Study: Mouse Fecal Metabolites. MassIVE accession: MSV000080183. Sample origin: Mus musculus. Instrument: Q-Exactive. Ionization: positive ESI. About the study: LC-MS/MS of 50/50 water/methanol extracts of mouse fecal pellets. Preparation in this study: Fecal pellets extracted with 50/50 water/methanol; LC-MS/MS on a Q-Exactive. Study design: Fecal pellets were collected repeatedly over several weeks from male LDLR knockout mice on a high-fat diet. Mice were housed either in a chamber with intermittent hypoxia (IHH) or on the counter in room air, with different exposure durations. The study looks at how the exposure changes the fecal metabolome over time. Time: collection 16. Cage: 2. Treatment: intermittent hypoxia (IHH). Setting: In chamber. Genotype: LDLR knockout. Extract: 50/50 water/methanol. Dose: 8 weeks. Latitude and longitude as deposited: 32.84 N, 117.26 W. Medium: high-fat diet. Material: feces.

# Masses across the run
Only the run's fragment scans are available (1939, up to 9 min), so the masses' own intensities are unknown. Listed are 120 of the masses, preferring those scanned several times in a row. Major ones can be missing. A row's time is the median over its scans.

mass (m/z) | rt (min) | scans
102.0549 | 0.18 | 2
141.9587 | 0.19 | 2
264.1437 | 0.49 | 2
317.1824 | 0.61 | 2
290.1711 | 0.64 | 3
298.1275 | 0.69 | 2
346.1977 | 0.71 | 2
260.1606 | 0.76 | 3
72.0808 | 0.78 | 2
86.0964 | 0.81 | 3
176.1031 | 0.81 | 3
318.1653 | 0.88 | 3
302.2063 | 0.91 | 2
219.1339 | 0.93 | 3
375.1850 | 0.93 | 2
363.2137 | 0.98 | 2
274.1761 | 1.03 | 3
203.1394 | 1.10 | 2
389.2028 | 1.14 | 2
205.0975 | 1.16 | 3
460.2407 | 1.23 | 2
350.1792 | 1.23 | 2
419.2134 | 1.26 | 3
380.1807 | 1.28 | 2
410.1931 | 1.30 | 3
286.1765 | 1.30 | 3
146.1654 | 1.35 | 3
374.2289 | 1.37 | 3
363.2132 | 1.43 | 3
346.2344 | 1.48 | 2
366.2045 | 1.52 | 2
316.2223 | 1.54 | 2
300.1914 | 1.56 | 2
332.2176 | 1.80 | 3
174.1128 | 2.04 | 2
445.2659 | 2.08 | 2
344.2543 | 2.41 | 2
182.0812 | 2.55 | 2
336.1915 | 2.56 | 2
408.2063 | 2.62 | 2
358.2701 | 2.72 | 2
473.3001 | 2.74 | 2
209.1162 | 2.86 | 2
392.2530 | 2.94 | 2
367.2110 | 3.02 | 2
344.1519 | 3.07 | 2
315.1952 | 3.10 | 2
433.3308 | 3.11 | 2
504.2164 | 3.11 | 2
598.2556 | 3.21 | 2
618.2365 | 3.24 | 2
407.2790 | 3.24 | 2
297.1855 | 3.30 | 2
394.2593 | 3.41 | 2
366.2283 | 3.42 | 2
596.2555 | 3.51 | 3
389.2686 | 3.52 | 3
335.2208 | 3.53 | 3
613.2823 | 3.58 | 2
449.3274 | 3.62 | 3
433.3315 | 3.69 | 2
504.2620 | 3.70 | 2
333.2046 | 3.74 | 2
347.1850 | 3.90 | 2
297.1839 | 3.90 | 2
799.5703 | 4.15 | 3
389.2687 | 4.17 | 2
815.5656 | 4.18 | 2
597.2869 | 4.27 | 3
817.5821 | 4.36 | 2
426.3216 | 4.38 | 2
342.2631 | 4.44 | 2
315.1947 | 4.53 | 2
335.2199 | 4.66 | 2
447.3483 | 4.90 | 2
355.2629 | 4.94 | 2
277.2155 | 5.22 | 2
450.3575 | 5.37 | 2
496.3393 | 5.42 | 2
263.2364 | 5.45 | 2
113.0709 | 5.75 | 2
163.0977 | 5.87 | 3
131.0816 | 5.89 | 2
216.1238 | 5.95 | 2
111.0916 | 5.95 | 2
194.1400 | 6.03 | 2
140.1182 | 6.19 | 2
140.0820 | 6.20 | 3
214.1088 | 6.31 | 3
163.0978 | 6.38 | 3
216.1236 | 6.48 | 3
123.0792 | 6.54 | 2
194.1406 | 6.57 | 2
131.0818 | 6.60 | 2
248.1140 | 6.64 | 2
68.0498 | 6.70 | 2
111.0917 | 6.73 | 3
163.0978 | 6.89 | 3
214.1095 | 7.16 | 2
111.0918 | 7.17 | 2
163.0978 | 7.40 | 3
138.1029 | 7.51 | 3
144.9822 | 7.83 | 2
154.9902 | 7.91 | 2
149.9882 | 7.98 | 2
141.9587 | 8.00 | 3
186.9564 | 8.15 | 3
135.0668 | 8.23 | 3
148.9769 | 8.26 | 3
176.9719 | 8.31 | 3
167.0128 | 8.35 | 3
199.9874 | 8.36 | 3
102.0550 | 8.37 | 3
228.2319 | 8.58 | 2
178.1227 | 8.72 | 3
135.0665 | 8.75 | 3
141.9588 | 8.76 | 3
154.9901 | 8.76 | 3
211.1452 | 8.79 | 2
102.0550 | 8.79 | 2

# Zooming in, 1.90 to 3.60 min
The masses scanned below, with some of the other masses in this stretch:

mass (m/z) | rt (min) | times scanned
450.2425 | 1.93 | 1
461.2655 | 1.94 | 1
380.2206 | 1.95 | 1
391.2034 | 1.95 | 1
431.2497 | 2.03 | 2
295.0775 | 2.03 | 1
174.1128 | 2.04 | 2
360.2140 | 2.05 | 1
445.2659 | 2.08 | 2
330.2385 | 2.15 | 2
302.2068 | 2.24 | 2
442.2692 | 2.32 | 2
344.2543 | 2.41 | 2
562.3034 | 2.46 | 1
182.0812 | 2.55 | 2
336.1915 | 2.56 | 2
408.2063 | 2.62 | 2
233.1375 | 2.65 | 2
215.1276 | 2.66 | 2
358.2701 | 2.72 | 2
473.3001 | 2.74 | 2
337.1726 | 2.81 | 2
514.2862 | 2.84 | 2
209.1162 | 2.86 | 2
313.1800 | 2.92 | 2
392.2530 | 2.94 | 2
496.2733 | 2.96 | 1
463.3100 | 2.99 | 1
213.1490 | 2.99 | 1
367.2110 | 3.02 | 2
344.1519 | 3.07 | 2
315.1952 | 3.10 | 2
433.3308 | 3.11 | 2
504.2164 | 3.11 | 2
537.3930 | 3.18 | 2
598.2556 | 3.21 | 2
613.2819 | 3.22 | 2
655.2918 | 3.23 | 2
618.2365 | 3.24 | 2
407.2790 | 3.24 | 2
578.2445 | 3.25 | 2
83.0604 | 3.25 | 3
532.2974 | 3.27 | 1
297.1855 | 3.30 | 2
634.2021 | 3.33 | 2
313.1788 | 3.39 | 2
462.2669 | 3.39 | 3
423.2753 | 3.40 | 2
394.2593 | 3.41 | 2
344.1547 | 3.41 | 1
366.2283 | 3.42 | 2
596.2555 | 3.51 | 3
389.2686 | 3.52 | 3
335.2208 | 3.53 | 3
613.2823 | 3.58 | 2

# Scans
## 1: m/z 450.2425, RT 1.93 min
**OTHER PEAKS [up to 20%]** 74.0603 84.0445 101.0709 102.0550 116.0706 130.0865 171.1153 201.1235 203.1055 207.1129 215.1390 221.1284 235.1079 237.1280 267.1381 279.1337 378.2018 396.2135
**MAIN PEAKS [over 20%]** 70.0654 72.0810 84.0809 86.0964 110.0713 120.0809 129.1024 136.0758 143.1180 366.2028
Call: Precursor loses 3 H2O to 396.2135. Fragments with one fitting formula: 120.0809 C8H10N+, 116.0706 C5H10NO2+, 102.0550 C4H8NO2+, 101.0709 C4H9N2O+, 86.0964 C5H12N+, 84.0809 C5H10N+, 84.0445 C4H6NO+, 74.0603 C3H8NO+, 72.0810 C4H10N+, 70.0654 C4H8N+. Formula candidates: C23H36N3O4S+, score 0.13. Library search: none.

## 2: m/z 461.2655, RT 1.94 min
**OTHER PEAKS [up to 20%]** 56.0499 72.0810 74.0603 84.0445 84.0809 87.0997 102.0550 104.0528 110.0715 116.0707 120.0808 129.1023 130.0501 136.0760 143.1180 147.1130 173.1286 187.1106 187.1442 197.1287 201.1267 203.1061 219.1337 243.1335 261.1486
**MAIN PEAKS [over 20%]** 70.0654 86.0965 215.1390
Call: Fragments with one fitting formula: 102.0550 C4H8NO2+, 86.0965 C5H12N+, 84.0809 C5H10N+, 84.0445 C4H6NO+, 74.0603 C3H8NO+, 72.0810 C4H10N+, 70.0654 C4H8N+. Formula candidates: C25H37N2O6+, score 0.09. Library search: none.

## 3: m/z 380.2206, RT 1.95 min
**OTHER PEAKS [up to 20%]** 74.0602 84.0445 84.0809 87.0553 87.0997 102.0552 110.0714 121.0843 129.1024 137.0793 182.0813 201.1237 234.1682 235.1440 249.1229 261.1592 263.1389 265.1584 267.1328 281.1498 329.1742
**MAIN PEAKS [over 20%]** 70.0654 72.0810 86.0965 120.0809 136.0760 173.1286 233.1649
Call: Ion C19H30N3O5+, likely [M+H]+ of C19H29N3O5; structure open. (p = 0.98).
Annotated peaks: 70.0654 C4H8N+; 72.0810 C4H10N+; 74.0602 C3H8NO+; 84.0445 C4H6NO+; 84.0809 C5H10N+; 86.0965 C5H12N+; 87.0553 C3H7N2O+; 102.0552 C4H8NO2+; 110.0714 C5H8N3+; 120.0809 C8H10N+; 129.1024 C6H13N2O+; 136.0760 C8H10NO+; 173.1286 C8H17N2O2+; 182.0813 C9H12NO3+; 201.1237 C9H17N2O3+; 233.1649 C14H21N2O+; 235.1440 C13H19N2O2+; 249.1229 C13H17N2O3+; 261.1592 C15H21N2O2+; 263.1389 C14H19N2O3+; 267.1328 C13H19N2O4+; 281.1498 C14H21N2O4+ (loss of C5H9NO)
Candidates for C19H29N3O5 [M+H]+, with the chance of each: Ile-Phe-Thr, CCC(C)C(N)C(=O)NC(Cc1ccccc1)C(=O)NC(C(=O)O)C(C)O (0.11); Leu-Phe-Thr, CC(C)CC(N)C(=O)NC(Cc1ccccc1)C(=O)NC(C(=O)O)C(C)O (0.10); none of these (0.79)

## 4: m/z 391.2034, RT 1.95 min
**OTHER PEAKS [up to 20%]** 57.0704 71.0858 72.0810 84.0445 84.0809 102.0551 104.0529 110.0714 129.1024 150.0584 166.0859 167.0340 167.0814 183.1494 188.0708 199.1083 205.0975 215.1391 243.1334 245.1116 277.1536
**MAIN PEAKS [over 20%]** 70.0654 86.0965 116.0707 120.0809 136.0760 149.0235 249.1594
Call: Fragments with one fitting formula: 120.0809 C8H10N+, 116.0707 C5H10NO2+, 102.0551 C4H8NO2+, 86.0965 C5H12N+, 84.0809 C5H10N+, 84.0445 C4H6NO+, 72.0810 C4H10N+, 71.0858 C5H11+, 70.0654 C4H8N+, 57.0704 C4H9+. Formula: undetermined. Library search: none.

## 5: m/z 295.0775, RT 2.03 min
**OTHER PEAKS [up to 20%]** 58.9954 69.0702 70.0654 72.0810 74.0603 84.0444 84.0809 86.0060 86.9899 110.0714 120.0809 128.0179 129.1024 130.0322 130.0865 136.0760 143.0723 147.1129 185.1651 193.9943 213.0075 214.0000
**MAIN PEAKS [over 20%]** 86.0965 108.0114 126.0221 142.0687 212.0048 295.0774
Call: Ion C10H19N2O4S2+, likely [M+H]+ of C10H18N2O4S2; structure open. (p = 0.81). Class: Carboxylic acids and derivatives.
Annotated peaks: 58.9954 C2H3S+; 70.0654 C4H8N+; 72.0810 C4H10N+; 84.0809 C5H10N+; 86.0060 C3H4NS+; 86.0965 C5H12N+; 86.9899 C3H3OS+; 108.0114 C2H6NO2S+; 120.0809 C8H10N+; 126.0221 C2H8NO3S+; 129.1024 C6H13N2O+; 136.0760 C8H10NO+; 142.0687 C7H12NS+; 147.1129 C6H15N2O2+; 193.9943 C5H8NO3S2+; 212.0048 C5H10NO4S2+ (loss of C5H9N); 214.0000 C8H8NO2S2+; 295.0774 C10H19N2O4S2+ precursor
Candidates for C10H18N2O4S2 [M+H]+, with the chance of each: CCC(C)C1=NC(C(=O)NCCS(=O)(=O)O)CS1 (0.48); none of these (0.52)

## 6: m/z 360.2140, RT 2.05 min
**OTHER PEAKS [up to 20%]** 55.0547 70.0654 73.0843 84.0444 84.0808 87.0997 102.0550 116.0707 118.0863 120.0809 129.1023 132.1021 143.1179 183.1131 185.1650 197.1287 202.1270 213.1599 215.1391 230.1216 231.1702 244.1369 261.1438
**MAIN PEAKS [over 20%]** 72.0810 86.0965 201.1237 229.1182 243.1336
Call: Ion C16H30N3O6+, likely [M+H]+ of C16H29N3O6; structure open. (p = 1.00).
Annotated peaks: 70.0654 C4H8N+; 72.0810 C4H10N+; 84.0444 C4H6NO+; 86.0965 C5H12N+; 102.0550 C4H8NO2+; 116.0707 C5H10NO2+; 120.0809 C8H10N+; 129.1023 C6H13N2O+; 132.1021 C6H14NO2+; 183.1131 C9H15N2O2+; 185.1650 C10H21N2O+; 197.1287 C10H17N2O2+; 201.1237 C9H17N2O3+; 213.1599 C11H21N2O2+; 215.1391 C10H19N2O3+; 229.1182 C10H17N2O4+; 231.1702 C11H23N2O3+; 243.1336 C11H19N2O4+
Candidates for C16H29N3O6 [M+H]+, with the chance of each: Val-Glu-Ile, CCC(C)C(NC(=O)C(CCC(=O)O)NC(=O)C(N)C(C)C)C(=O)O (0.07); Glu-Val-Ile, CCC(C)C(NC(=O)C(NC(=O)C(N)CCC(=O)O)C(C)C)C(=O)O (0.03); none of these (0.90)

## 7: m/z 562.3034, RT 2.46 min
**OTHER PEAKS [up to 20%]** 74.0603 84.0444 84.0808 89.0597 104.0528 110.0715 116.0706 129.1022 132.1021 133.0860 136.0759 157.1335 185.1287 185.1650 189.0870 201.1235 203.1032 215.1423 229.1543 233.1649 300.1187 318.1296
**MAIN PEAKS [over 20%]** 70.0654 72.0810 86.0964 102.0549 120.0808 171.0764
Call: Fragments with one fitting formula: 120.0808 C8H10N+, 116.0706 C5H10NO2+, 102.0549 C4H8NO2+, 89.0597 C4H9O2+, 86.0964 C5H12N+, 84.0808 C5H10N+, 84.0444 C4H6NO+, 74.0603 C3H8NO+, 72.0810 C4H10N+, 70.0654 C4H8N+. Formula: undetermined. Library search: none.

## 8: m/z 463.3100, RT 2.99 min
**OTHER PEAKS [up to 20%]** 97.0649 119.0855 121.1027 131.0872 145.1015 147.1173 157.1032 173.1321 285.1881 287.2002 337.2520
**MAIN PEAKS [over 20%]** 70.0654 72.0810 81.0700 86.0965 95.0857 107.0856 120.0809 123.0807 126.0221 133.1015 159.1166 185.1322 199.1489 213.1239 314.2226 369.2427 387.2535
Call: Fragments with one fitting formula: 159.1166 C12H15+, 147.1173 C11H15+, 145.1015 C11H13+, 133.1015 C10H13+, 120.0809 C8H10N+, 119.0855 C9H11+, 107.0856 C8H11+, 95.0857 C7H11+, 86.0965 C5H12N+, 81.0700 C6H9+, 72.0810 C4H10N+, 70.0654 C4H8N+. Formula: undetermined. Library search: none.

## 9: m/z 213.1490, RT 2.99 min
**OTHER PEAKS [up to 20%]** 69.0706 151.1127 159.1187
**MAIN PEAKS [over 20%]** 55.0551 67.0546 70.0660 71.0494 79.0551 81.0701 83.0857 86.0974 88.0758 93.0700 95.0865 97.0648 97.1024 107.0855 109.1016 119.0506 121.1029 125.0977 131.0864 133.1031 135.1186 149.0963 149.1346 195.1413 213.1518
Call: Precursor loses 3 H2O to 159.1187. Fragments with one fitting formula: 151.1127 C10H15O+, 109.1016 C8H13+, 107.0855 C8H11+, 97.1024 C7H13+, 95.0865 C7H11+, 93.0700 C7H9+, 83.0857 C6H11+, 81.0701 C6H9+, 79.0551 C6H7+, 69.0706 C5H9+, 67.0546 C5H7+, 55.0551 C4H7+. Formula: undetermined. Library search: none.

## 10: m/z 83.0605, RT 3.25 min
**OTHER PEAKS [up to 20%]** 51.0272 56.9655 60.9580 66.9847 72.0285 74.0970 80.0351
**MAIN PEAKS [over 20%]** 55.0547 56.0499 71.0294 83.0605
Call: [M+H]+ of C4H6N2; best candidate, uncertain: Fomepizole, Cc1cn[nH]c1.

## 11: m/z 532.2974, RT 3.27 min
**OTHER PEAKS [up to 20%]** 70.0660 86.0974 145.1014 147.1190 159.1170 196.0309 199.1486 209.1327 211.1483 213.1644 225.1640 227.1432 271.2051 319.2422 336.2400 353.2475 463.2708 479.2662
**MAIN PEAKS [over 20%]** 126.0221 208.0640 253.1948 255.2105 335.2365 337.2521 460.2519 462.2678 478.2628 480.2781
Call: Ion C26H46NO8S+, likely [M+H]+ of C26H45NO8S; structure open. (p = 0.87). Class: Steroids and steroid derivatives.
Annotated peaks: 70.0660 C4H8N+; 86.0974 C5H12N+; 126.0221 C2H8NO3S+; 145.1014 C11H13+; 147.1190 C8H19S+; 159.1170 C12H15+; 199.1486 C15H19+; 208.0640 C7H14NO4S+; 209.1327 C16H17+; 211.1483 C16H19+; 213.1644 C16H21+; 225.1640 C17H21+; 227.1432 C16H19O+; 253.1948 C19H25+; 255.2105 C19H27+; 271.2051 C19H27O+; 319.2422 C24H31+; 335.2365 C24H31O+; 337.2521 C24H33O+; 353.2475 C24H33O2+; 460.2519 C26H38NO4S+; 478.2628 C26H40NO5S+ (loss of 3 H2O)
Candidates for C26H45NO8S [M+H]+, with the chance of each: CC(CCC(=O)NCCS(=O)(=O)O)C1CCC2(O)C3C(O)CC4CC(O)CC(O)C4(C)C3CCC12C (0.06); CC(CCC(=O)NCCS(=O)(=O)O)C1CCC2C3C(O)C(O)C4CC(O)CCC4(C)C3CC(O)C12C (in silico) (0.05); CC(CCC(=O)NCCS(=O)(=O)O)C1CCC2C3C(O)CC4C(O)C(O)CCC4(C)C3CC(O)C12C (0.03); none of these (0.86)

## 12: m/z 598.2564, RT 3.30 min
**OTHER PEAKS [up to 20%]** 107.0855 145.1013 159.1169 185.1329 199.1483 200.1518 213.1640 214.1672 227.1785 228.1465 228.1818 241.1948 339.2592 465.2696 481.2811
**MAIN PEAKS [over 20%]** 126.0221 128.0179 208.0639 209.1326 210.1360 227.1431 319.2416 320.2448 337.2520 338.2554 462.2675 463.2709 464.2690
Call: Fragments with one fitting formula: 159.1169 C12H15+, 145.1013 C11H13+, 107.0855 C8H11+. Formula: undetermined. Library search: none.

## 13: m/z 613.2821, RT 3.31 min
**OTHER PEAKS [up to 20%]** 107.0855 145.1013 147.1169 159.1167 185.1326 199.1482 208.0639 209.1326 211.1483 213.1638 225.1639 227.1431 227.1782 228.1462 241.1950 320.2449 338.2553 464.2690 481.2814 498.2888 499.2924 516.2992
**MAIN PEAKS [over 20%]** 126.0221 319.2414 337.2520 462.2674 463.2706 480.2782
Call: [M+NH4]+ of C26H45NO10S2; a weak lead is 3-Sulfocholyltaurine, CC(CCC(=O)NCCS(=O)(=O)O)C1CCC2C3C(O)CC4CC(OS(=O)(=O)O)CCC4(C)C3CC(O)C12C or something close to it. (p = 0.52). Class: Steroids and steroid derivatives.
Annotated peaks: 126.0221 C2H8NO3S+; 159.1167 C12H15+; 185.1326 C14H17+; 199.1482 C15H19+; 208.0639 C7H14NO4S+; 213.1638 C16H21+; 227.1431 C16H19O+; 227.1782 C17H23+; 241.1950 C18H25+; 498.2888 C23H48NO6S2+; 516.2992 C26H46NO7S+ (loss of H3NO3S)
Candidates for C26H45NO10S2 [M+NH4]+, with the chance of each: 3-Sulfocholyltaurine, CC(CCC(=O)NCCS(=O)(=O)O)C1CCC2C3C(O)CC4CC(OS(=O)(=O)O)CCC4(C)C3CC(O)C12C (0.28); CC(CCC(=O)NCCS(=O)(=O)O)C1CCC2C3C(OS(=O)(=O)O)CC4CC(O)CCC4(C)C3CC(O)C12C (0.14); CC(CCC(=O)NCCS(=O)(=O)O)C1CCC2C3C(O)CC4CC(O)CCC4(C)C3CC(OS(=O)(=O)O)C12C (in silico) (0.03); none of these (0.55)

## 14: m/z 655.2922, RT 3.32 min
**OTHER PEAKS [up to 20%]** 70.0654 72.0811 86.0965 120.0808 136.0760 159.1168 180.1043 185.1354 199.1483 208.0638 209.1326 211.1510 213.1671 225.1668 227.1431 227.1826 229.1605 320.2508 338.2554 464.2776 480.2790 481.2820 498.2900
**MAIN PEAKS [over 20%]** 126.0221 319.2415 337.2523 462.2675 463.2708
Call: Ion C28H51N2O11S2+, likely [M+NH4]+ of C28H47NO11S2; structure open. (p = 0.75). Class: Steroids and steroid derivatives.
Annotated peaks: 70.0654 C4H8N+; 72.0811 C4H10N+; 86.0965 C5H12N+; 120.0808 C8H10N+; 126.0221 C2H8NO3S+; 136.0760 C8H10NO+; 159.1168 C12H15+; 180.1043 C7H18NO2S+; 185.1354 C11H21S+; 199.1483 C15H19+; 208.0638 C7H14NO4S+; 213.1671 C13H25S+; 227.1431 C16H19O+; 227.1826 C14H27S+

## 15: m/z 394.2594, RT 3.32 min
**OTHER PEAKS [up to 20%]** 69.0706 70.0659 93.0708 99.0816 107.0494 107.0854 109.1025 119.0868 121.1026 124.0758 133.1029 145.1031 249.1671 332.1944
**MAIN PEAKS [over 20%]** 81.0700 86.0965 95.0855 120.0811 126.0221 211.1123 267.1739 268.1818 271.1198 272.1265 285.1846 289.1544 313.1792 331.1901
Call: Best ion formula, uncertain: C22H36NO5+. (p = 0.88).
Annotated peaks: 69.0706 C5H9+; 81.0700 C6H9+; 93.0708 C7H9+; 95.0855 C7H11+; 99.0816 C6H11O+; 107.0494 C7H7O+; 107.0854 C8H11+; 211.1123 C15H15O+; 267.1739 C19H23O+; 268.1818 C19H24O+•; 285.1846 C19H25O2+; 313.1792 C20H25O3+; 331.1901 C20H27O4+

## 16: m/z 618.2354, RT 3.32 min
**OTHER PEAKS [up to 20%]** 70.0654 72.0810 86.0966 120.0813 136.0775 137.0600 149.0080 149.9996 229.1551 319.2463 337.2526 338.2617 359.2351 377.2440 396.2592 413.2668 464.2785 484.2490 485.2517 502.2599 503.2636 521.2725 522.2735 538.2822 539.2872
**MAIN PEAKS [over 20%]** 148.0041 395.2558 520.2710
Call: Appears at about the same time as scan 13, and the two masses fit one molecule, C26H45NO10S2, as [M+NH4]+ there and [M+Na]+ here. [M+Na]+ of C26H45NO10S2; a weak lead is 3-Sulfocholyltaurine, CC(CCC(=O)NCCS(=O)(=O)O)C1CCC2C3C(O)CC4CC(OS(=O)(=O)O)CCC4(C)C3CC(O)C12C or something close to it. (p = 0.52). Class: Steroids and steroid derivatives.
Annotated peaks: 70.0654 C4H8N+; 86.0966 C5H12N+; 520.2710 C26H43NNaO6S+ (loss of H2O4S); 538.2822 C26H45NNaO7S+ (loss of SO3)
Candidates for C26H45NO10S2 [M+Na]+, with the chance of each: 3-Sulfocholyltaurine, CC(CCC(=O)NCCS(=O)(=O)O)C1CCC2C3C(O)CC4CC(OS(=O)(=O)O)CCC4(C)C3CC(O)C12C (0.14); CC(CCC(=O)NCCS(=O)(=O)O)C1CCC2C3C(OS(=O)(=O)O)CC4CC(O)CCC4(C)C3CC(O)C12C (0.09); CC(CCC(=O)NCCS(=O)(=O)O)C1CCC2C3C(OS(=O)(=O)O)C(O)C4CC(O)CCC4(C)C3CCC12C (0.07); none of these (0.70)

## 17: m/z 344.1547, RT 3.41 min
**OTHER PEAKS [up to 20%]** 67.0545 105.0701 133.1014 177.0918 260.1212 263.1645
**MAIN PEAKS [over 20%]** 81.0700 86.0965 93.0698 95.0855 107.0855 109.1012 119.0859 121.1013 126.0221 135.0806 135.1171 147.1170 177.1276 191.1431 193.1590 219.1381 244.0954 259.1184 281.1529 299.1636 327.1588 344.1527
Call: Best ion formula, uncertain: C16H26NO5S+. (p = 0.69).
Annotated peaks: 67.0545 C5H7+; 81.0700 C6H9+; 86.0965 C5H12N+; 93.0698 C7H9+; 95.0855 C7H11+; 105.0701 C8H9+; 107.0855 C8H11+; 109.1012 C8H13+; 119.0859 C9H11+; 121.1013 C9H13+; 126.0221 C2H8NO3S+; 133.1014 C10H13+; 135.0806 C9H11O+; 135.1171 C10H15+; 147.1170 C11H15+; 177.0918 C11H13O2+; 177.1276 C12H17O+; 191.1431 C13H19O+; 193.1590 C13H21O+; 219.1381 C14H19O2+; 244.0954 C14H14NO3+; 259.1184 C15H17NO3+•; 263.1645 C16H23O3+ (loss of H3NO2S); 344.1527 C16H26NO5S+ precursor

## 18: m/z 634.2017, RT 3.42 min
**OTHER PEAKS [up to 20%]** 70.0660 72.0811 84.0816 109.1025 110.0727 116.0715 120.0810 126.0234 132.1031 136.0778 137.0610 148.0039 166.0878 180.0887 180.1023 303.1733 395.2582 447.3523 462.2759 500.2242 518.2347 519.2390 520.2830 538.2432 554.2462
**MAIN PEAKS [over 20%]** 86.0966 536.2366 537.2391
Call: Fragments with one fitting formula: 120.0810 C8H10N+, 86.0966 C5H12N+, 72.0811 C4H10N+, 70.0660 C4H8N+. Formula: undetermined. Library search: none.

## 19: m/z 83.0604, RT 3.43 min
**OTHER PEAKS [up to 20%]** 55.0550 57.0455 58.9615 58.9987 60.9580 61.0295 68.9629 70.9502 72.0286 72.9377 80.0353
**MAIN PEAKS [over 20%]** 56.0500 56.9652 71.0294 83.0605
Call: Ion formula C4H7N2+; adduct and structure open. A better scan would help confirm this.

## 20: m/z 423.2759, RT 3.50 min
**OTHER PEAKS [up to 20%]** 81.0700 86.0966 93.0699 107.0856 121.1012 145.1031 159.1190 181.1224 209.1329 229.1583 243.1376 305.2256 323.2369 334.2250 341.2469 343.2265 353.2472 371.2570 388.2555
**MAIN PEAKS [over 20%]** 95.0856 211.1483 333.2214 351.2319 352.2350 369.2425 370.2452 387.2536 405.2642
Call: Precursor loses H2O to 405.2642, 2 H2O to 387.2536, 3 H2O to 369.2425. Fragments with one fitting formula: 121.1012 C9H13+, 107.0856 C8H11+, 95.0856 C7H11+, 93.0699 C7H9+, 86.0966 C5H12N+, 81.0700 C6H9+. Formula candidates: C25H35N4O2+, score 0.22. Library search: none.

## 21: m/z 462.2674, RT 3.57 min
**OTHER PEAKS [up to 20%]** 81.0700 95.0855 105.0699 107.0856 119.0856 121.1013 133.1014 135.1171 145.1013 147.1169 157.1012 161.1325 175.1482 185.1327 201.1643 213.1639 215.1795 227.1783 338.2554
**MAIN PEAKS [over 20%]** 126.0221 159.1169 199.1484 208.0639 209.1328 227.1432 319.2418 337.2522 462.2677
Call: Best ion formula, uncertain: C26H40NO4S+. (p = 0.64).
Annotated peaks: 81.0700 C6H9+; 95.0855 C7H11+; 105.0699 C8H9+; 107.0856 C8H11+; 119.0856 C9H11+; 121.1013 C9H13+; 126.0221 C2H8NO3S+; 133.1014 C10H13+; 135.1171 C10H15+; 145.1013 C11H13+; 147.1169 C11H15+; 157.1012 C12H13+; 159.1169 C12H15+; 161.1325 C12H17+; 175.1482 C13H19+; 185.1327 C14H17+; 199.1484 C15H19+; 201.1643 C15H21+; 208.0639 C7H14NO4S+; 209.1328 C16H17+; 213.1639 C16H21+; 215.1795 C16H23+; 227.1432 C16H19O+; 227.1783 C17H23+; 319.2418 C24H31+; 337.2522 C24H33O+; 462.2677 C26H40NO4S+ precursor

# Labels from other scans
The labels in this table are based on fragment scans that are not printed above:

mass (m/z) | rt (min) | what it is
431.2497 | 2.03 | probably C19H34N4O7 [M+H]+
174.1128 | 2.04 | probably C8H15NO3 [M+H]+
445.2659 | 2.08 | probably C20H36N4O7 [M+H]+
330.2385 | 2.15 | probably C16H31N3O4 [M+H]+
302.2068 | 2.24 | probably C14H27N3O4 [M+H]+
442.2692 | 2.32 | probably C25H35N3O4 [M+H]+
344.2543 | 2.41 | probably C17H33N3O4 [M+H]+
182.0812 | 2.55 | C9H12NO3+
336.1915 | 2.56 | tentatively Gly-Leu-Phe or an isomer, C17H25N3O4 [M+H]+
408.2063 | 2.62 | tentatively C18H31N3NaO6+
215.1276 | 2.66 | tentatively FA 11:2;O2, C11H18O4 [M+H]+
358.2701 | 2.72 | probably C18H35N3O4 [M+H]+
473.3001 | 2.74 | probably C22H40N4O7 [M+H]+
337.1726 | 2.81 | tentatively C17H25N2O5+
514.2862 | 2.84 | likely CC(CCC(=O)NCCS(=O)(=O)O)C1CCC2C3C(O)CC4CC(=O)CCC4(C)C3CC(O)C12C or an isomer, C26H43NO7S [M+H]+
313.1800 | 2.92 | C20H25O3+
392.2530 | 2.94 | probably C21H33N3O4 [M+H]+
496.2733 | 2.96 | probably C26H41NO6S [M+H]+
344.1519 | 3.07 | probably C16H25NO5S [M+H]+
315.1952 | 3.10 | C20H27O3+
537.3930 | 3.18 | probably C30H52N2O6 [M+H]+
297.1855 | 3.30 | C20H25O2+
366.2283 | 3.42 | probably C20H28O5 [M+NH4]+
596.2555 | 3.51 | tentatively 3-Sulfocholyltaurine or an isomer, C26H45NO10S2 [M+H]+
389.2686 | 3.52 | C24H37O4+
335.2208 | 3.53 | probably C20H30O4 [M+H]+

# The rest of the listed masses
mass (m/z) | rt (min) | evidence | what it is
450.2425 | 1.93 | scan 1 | unlabelled
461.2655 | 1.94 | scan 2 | unlabelled
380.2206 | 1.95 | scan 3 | probably C19H29N3O5 [M+H]+
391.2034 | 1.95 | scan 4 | unlabelled
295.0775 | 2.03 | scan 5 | probably C10H18N2O4S2 [M+H]+
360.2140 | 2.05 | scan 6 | probably C16H29N3O6 [M+H]+
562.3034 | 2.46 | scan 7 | unlabelled
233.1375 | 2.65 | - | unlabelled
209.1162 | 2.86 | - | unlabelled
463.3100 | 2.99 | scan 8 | unlabelled
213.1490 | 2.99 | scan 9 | unlabelled
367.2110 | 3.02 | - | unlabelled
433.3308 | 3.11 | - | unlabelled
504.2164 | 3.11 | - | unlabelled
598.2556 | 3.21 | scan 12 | unlabelled
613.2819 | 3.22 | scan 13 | tentatively 3-Sulfocholyltaurine or an isomer, C26H45NO10S2 [M+NH4]+
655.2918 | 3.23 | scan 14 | probably C28H47NO11S2 [M+NH4]+
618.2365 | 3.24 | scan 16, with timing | probably [M+Na]+ of the molecule that gives 613.2819 (tentatively 3-Sulfocholyltaurine or an isomer)
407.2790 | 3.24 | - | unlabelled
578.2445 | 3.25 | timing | probably [M+H-H2O]+ of the molecule that gives 613.2819 (tentatively 3-Sulfocholyltaurine or an isomer)
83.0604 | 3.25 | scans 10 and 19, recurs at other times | tentatively Fomepizole, C4H6N2 [M+H]+ (perhaps background, or a peak's tail)
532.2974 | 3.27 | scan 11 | probably C26H45NO8S [M+H]+
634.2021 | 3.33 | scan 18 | unlabelled
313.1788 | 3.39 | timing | probably [M+H-2H2O]+ of the molecule that gives 366.2283 (C20H28O5)
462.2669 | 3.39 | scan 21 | tentatively C26H40NO4S+
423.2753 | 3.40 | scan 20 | unlabelled
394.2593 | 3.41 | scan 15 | tentatively C22H36NO5+
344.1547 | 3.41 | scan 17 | tentatively C16H26NO5S+
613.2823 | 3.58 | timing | probably [M+NH4]+ of the molecule that gives 596.2555 (tentatively 3-Sulfocholyltaurine or an isomer)

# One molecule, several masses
- At 3.22 min, 3 masses probably come from one molecule, tentatively 3-Sulfocholyltaurine or an isomer (C26H45NO10S2): 613.2819 [M+NH4]+, 618.2365 [M+Na]+ and 578.2445 [M+H-H2O]+.
- At 3.42 min, 2 masses probably come from one molecule, C20H28O5: 366.2283 [M+NH4]+ and 313.1788 [M+H-2H2O]+.
- At 3.51 min, 2 masses probably come from one molecule, tentatively 3-Sulfocholyltaurine or an isomer (C26H45NO10S2): 596.2555 [M+H]+ and 613.2823 [M+NH4]+.